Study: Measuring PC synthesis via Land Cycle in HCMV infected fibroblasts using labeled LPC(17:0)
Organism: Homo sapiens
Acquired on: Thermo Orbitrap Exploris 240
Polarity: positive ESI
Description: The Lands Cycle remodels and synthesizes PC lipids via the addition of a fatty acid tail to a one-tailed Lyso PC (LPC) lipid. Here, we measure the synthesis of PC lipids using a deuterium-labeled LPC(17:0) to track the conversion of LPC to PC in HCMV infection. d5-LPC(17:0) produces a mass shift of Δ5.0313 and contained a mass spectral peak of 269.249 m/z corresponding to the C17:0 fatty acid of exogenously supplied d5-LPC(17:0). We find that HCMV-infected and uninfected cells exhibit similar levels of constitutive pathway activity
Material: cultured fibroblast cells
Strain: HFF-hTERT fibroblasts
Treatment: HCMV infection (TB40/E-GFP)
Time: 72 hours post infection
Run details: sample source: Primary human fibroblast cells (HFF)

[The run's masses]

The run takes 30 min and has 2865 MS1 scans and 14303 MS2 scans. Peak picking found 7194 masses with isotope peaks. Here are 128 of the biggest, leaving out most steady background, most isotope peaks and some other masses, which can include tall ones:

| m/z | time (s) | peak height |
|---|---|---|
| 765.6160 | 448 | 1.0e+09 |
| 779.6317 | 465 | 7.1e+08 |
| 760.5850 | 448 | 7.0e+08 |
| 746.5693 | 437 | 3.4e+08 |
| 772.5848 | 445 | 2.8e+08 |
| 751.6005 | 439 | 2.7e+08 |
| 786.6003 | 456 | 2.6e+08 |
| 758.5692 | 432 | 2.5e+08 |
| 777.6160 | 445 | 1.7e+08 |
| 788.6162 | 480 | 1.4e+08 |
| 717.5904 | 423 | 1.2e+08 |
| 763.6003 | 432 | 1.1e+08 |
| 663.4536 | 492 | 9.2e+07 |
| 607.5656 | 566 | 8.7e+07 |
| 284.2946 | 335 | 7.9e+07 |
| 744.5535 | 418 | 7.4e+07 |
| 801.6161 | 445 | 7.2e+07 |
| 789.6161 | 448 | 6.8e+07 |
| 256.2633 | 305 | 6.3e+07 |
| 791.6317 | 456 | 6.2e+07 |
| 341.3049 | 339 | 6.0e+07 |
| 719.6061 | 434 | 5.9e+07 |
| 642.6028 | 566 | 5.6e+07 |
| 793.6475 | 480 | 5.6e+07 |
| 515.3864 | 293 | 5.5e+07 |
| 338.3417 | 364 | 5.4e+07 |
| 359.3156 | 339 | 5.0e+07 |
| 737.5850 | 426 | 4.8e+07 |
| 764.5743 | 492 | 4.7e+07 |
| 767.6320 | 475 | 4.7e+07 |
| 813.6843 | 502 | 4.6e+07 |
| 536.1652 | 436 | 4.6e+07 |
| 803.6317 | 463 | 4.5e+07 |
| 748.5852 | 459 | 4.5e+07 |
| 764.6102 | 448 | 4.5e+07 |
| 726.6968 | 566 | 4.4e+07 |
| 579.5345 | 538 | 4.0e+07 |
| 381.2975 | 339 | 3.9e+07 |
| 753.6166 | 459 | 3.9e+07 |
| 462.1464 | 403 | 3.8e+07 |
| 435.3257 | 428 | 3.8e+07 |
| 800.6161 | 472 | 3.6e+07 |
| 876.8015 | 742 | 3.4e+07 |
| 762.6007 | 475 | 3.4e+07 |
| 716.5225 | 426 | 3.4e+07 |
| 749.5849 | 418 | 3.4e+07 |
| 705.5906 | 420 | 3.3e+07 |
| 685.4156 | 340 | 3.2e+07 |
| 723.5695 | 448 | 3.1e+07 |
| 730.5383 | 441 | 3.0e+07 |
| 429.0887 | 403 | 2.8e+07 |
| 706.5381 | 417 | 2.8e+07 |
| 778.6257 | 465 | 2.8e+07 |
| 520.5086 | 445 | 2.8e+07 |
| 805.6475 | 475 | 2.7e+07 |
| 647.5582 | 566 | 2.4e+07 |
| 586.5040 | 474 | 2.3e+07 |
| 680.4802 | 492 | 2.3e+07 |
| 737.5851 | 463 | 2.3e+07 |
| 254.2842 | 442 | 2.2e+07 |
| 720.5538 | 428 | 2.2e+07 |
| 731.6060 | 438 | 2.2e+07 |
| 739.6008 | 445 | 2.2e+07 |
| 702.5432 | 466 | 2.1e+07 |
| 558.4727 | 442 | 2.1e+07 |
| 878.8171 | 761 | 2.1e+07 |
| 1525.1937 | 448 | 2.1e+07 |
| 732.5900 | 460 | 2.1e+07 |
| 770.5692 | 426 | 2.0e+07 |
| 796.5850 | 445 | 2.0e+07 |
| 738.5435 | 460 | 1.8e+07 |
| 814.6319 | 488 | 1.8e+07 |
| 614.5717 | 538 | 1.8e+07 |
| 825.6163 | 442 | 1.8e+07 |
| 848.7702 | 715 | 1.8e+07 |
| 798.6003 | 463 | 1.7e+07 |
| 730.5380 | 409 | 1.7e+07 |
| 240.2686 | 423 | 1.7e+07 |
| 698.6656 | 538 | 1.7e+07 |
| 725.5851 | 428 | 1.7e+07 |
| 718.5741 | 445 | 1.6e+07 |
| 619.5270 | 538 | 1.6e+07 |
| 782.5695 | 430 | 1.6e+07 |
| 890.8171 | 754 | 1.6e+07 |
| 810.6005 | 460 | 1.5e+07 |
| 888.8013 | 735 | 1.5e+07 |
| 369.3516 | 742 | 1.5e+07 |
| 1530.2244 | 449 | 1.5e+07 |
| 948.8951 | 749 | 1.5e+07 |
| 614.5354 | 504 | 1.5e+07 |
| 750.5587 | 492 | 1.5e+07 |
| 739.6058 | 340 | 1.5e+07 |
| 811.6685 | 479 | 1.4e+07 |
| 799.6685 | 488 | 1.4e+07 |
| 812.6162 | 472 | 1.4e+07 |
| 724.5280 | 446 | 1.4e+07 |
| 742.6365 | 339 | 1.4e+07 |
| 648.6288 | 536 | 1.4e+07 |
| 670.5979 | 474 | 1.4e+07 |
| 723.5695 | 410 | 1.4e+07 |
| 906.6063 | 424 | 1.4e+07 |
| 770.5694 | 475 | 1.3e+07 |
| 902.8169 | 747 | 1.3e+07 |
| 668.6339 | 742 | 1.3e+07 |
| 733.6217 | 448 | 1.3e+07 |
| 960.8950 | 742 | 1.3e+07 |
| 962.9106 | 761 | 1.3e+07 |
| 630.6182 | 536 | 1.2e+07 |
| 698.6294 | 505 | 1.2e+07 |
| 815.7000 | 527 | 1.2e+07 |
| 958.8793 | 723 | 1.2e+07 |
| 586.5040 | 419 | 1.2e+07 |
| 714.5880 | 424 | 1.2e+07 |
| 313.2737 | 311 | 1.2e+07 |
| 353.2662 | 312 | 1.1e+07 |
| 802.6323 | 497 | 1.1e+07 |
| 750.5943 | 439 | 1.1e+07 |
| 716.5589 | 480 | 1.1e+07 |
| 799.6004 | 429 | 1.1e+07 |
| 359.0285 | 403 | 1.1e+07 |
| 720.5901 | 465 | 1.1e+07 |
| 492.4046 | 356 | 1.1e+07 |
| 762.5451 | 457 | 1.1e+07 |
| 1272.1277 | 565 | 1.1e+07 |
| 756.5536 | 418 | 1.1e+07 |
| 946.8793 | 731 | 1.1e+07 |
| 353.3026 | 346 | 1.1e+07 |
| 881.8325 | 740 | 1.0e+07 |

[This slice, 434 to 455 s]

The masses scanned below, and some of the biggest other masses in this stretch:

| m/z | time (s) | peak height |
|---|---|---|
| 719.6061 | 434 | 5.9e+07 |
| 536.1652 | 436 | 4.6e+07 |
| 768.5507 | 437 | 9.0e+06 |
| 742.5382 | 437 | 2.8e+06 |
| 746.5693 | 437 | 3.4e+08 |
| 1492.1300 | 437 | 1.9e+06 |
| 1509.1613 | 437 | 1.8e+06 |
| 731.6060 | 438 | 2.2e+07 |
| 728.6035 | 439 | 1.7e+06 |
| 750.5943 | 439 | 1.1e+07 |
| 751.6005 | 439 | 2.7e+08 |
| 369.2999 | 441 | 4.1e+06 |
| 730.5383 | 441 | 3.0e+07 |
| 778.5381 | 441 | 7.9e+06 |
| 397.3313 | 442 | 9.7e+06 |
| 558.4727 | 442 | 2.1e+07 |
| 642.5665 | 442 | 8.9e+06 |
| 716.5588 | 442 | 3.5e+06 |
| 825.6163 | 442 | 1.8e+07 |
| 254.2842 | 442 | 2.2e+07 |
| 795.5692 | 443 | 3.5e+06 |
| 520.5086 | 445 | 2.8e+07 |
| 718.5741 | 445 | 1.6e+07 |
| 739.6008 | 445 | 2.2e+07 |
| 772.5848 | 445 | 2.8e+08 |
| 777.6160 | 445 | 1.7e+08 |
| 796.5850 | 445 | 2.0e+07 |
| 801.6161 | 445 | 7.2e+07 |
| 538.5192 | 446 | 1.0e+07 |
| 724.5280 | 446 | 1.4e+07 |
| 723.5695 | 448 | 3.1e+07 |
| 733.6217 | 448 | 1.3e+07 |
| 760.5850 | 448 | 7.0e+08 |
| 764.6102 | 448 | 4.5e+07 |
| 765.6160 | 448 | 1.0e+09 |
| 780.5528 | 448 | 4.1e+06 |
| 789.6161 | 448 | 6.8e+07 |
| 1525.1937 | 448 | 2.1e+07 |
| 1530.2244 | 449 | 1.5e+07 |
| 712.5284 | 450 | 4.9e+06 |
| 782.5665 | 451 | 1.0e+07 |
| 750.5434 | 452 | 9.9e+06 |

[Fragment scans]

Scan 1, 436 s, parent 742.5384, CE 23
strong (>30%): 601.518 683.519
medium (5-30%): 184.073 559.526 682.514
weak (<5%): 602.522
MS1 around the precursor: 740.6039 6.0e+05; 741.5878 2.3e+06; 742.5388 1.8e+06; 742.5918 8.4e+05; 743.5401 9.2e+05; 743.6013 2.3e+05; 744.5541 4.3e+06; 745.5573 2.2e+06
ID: Ion formula C41H77NO8P+; adduct and structure open.
Annotated peaks: m/z 184.073 C5H15NO4P+ | m/z 601.518 C39H69O4+ (C2H8NO4P lost)

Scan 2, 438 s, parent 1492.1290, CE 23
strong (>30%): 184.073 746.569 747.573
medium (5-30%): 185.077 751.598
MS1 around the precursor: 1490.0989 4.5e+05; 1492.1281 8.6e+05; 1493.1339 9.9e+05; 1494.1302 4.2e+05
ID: Likely the lipid PC 33:1 (C41H80NO8P, [2M+H]+). This ion alone may not settle the call.
Annotated peaks: m/z 184.073 C5H15NO4P+

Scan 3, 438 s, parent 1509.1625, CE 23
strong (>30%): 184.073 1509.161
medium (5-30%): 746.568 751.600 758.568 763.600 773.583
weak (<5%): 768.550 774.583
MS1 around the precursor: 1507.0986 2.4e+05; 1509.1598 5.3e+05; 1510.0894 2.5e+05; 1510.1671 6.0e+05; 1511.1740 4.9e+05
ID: Elutes with scan 2, and the two masses fit one molecule, C41H80NO8P, as [2M+H]+ there and [2M+NH4]+ here. Likely the lipid PC 33:1 (C41H80NO8P, [2M+NH4]+). This ion alone may not settle the call.
Annotated peaks: m/z 184.073 C5H15NO4P+ | m/z 1509.161 C82H164N3O16P2+ precursor

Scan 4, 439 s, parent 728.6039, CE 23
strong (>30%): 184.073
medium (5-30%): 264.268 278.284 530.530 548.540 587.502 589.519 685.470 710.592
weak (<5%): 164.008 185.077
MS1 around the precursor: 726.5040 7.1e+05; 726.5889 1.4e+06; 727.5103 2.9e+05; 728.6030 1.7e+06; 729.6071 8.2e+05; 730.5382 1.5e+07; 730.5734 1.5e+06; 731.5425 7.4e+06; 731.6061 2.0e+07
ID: Neutral losses: H2O to 710.592, C6H12O6 to 548.540.

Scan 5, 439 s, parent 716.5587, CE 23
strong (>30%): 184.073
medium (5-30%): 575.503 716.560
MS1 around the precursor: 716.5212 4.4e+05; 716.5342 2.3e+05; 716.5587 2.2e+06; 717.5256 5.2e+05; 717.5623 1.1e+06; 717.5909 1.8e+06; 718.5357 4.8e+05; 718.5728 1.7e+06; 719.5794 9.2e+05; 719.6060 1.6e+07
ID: Likely formula C40H78NO7P ([M+H]+, ion C40H79NO7P+). Class: Glycerophospholipids.
Annotated peaks: m/z 184.073 C5H15NO4P+ | m/z 575.503 C37H67O4+ | m/z 716.560 C40H79NO7P+ precursor

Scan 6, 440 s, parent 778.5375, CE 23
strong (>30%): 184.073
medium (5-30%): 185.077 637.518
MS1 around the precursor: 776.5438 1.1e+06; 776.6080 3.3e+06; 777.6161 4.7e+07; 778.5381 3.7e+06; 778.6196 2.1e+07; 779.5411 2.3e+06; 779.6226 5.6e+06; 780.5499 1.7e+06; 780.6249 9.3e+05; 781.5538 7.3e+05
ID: Ion formula C44H77NO8P+; adduct and structure open.
Annotated peaks: m/z 184.073 C5H15NO4P+ | m/z 637.518 C42H69O4+ (C2H8NO4P lost)

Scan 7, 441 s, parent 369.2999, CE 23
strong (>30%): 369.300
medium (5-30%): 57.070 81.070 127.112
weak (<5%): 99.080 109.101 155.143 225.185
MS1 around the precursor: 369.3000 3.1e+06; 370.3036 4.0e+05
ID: Ion formula C22H41O4+; adduct and structure open. Possibly formed in the source.
Annotated peaks: m/z 57.070 C4H9+ | m/z 81.070 C6H9+ | m/z 99.080 C6H11O+ | m/z 109.101 C8H13+ | m/z 127.112 C8H15O+ | m/z 155.143 C10H19O+ | m/z 225.185 C14H25O2+ (C8H16O2 lost) | m/z 369.300 C22H41O4+ precursor

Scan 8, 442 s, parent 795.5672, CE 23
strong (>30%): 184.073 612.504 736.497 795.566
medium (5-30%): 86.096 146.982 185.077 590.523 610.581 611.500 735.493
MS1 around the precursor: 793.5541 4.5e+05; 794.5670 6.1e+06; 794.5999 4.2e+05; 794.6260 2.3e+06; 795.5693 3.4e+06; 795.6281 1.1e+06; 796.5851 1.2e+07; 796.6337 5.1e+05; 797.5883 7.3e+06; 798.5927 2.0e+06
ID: Best ion formula, uncertain: C44H80N2O8P+. This ion alone may not settle the call.
Annotated peaks: m/z 86.096 C5H12N+ | m/z 184.073 C5H15NO4P+ | m/z 795.566 C44H80N2O8P+ precursor

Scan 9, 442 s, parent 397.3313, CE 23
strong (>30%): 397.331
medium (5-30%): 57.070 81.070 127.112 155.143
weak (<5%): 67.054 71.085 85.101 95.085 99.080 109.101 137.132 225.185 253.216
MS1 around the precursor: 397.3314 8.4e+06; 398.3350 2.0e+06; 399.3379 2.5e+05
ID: Ion formula C24H45O4+; adduct and structure open. Class: Fatty Acyls. Possibly formed in the source.
Annotated peaks: m/z 57.070 C4H9+ | m/z 67.054 C5H7+ | m/z 71.085 C5H11+ | m/z 81.070 C6H9+ | m/z 85.101 C6H13+ | m/z 95.085 C7H11+ | m/z 99.080 C6H11O+ | m/z 109.101 C8H13+ | m/z 127.112 C8H15O+ | m/z 137.132 C10H17+ | m/z 155.143 C10H19O+ | m/z 225.185 C14H25O2+ (C10H20O2 lost) | m/z 253.216 C16H29O2+ (C8H16O2 lost) | m/z 397.331 C24H45O4+ precursor

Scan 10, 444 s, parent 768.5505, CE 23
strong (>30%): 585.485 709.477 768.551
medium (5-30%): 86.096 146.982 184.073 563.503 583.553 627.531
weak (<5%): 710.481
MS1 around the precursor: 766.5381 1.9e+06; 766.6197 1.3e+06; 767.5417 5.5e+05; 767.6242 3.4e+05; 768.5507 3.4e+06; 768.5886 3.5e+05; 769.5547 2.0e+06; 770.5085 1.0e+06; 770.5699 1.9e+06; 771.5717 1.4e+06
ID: Comes out with scan 2, and the two masses fit one molecule, C41H80NO8P, as [2M+H]+ there and [M+Na]+ here. The ion is then C41H80NNaO8P+.
Annotated peaks: m/z 86.096 C5H12N+ | m/z 146.982 C2H5NaO4P+ | m/z 563.503 C36H67O4+ | m/z 585.485 C36H66NaO4+ (C5H14NO4P lost) | m/z 627.531 C39H72NaO4+ (C2H8NO4P lost) | m/z 709.477 C38H71NaO8P+ (C3H9N lost) | m/z 768.551 C41H80NNaO8P+ precursor

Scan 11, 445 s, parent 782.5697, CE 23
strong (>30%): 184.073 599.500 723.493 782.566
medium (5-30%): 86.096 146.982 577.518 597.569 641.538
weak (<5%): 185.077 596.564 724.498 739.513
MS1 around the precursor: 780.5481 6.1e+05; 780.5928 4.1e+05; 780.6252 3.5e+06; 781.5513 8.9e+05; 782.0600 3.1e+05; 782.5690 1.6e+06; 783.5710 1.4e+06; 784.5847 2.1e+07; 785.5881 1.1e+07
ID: Ion formula C42H82NNaO8P+; adduct and structure open.
Annotated peaks: m/z 86.096 C5H12N+ | m/z 146.982 C2H5NaO4P+ | m/z 577.518 C37H69O4+ | m/z 599.500 C37H68NaO4+ (C5H14NO4P lost) | m/z 723.493 C39H73NaO8P+ (C3H9N lost) | m/z 782.566 C42H82NNaO8P+ precursor

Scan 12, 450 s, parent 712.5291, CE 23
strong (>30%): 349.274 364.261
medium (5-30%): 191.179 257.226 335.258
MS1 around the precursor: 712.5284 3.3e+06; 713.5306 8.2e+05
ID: Ion formula C40H75NO7P+; adduct and structure open.
Annotated peaks: m/z 191.179 C14H23+ | m/z 257.226 C19H29+ | m/z 335.258 C21H35O3+ | m/z 349.274 C22H37O3+ | m/z 364.261 C18H39NO4P+

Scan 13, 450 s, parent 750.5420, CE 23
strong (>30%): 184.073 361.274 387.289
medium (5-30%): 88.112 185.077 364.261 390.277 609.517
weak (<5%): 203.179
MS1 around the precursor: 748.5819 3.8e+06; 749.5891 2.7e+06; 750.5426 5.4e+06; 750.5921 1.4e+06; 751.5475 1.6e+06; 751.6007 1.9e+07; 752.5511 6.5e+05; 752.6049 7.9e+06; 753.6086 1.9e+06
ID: Ion formula C43H77NO7P+; adduct and structure open. This scan alone may not settle the call.
Annotated peaks: m/z 88.112 C5H14N+ | m/z 184.073 C5H15NO4P+ | m/z 203.179 C15H23+ | m/z 361.274 C23H37O3+ | m/z 364.261 C18H39NO4P+ | m/z 387.289 C25H39O3+ | m/z 390.277 C20H41NO4P+

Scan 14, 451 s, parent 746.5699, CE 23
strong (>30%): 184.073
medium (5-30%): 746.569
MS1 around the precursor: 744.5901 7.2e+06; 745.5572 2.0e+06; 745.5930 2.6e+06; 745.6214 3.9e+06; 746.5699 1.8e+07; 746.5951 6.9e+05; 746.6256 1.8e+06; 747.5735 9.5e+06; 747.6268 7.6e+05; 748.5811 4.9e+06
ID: This mass peaks at the same time as that of scan 2, and the two masses fit one molecule, C41H80NO8P, as [2M+H]+ there and [M+H]+ here. So this ion is probably C41H81NO8P+.
Annotated peaks: m/z 184.073 C5H15NO4P+ | m/z 746.569 C41H81NO8P+ precursor

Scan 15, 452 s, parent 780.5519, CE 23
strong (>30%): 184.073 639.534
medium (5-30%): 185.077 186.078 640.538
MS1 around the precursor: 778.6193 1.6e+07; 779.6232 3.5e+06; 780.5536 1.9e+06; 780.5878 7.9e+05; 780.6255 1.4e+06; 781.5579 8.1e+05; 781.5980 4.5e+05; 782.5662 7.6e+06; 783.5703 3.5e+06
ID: Ion formula C42H80NNaO8P+; adduct and structure open. Class: Glycerophospholipids. This ion alone may not settle the call.

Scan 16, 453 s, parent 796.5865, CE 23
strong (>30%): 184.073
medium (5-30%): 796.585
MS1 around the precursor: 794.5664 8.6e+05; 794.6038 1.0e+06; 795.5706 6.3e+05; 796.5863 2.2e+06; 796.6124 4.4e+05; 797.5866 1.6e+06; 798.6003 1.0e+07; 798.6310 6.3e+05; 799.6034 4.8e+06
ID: Ion formula C45H83NO8P+; adduct and structure open.
Annotated peaks: m/z 184.073 C5H15NO4P+ | m/z 796.585 C45H83NO8P+ precursor

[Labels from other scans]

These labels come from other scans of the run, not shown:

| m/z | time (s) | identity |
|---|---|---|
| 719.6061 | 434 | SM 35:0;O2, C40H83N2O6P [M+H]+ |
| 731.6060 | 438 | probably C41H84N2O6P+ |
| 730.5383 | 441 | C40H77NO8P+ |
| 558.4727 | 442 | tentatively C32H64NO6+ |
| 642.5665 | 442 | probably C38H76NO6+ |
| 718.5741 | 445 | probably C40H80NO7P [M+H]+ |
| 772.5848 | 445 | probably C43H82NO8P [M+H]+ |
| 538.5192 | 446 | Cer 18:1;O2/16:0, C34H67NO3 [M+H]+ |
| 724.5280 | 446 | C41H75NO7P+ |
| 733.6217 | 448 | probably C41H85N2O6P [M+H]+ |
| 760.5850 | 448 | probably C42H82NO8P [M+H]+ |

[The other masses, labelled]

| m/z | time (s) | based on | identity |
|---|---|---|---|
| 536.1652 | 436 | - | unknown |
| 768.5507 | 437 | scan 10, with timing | probably [M+Na]+ of the molecule that gives 1492.1300 (likely PC 33:1) |
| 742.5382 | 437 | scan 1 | C41H77NO8P+ |
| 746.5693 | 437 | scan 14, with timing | probably [M+H]+ of the molecule that gives 1492.1300 (likely PC 33:1) |
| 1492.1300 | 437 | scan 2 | likely PC 33:1, C41H80NO8P [2M+H]+ |
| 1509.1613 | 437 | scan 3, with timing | probably [2M+NH4]+ of the molecule that gives 1492.1300 (likely PC 33:1) |
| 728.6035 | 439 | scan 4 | unknown |
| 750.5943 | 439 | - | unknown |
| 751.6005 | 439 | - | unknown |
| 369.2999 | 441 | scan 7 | C22H41O4+ |
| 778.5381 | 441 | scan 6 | C44H77NO8P+ |
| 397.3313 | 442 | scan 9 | C24H45O4+ |
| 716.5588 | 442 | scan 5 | probably C40H78NO7P [M+H]+ |
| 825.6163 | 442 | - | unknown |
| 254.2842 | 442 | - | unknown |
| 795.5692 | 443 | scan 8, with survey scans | probably an isotope peak of 794.5669, and not the ion that its scan alone suggests |
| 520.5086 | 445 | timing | probably [M+H-H2O]+ of the molecule that gives 538.5192 (Cer 18:1;O2/16:0) |
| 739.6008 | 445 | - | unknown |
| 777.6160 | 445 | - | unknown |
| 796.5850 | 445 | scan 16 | C45H83NO8P+ |
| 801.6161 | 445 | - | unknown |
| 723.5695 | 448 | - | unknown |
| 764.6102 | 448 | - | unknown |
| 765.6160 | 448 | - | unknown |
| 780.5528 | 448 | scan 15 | probably C42H80NNaO8P+ |
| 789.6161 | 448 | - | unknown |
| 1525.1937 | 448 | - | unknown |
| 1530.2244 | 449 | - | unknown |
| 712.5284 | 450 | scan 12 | C40H75NO7P+ |
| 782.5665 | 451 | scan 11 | C42H82NNaO8P+ |
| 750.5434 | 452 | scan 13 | probably C43H77NO7P+ |

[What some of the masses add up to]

- At 437 s, 4 masses probably come from one molecule, likely PC 33:1 (C41H80NO8P): 1492.1300 [2M+H]+, 746.5693 [M+H]+, 768.5507 [M+Na]+ and 1509.1613 [2M+NH4]+.
- At 446 s, 2 masses probably come from one molecule, Cer 18:1;O2/16:0 (C34H67NO3): 538.5192 [M+H]+ and 520.5086 [M+H-H2O]+.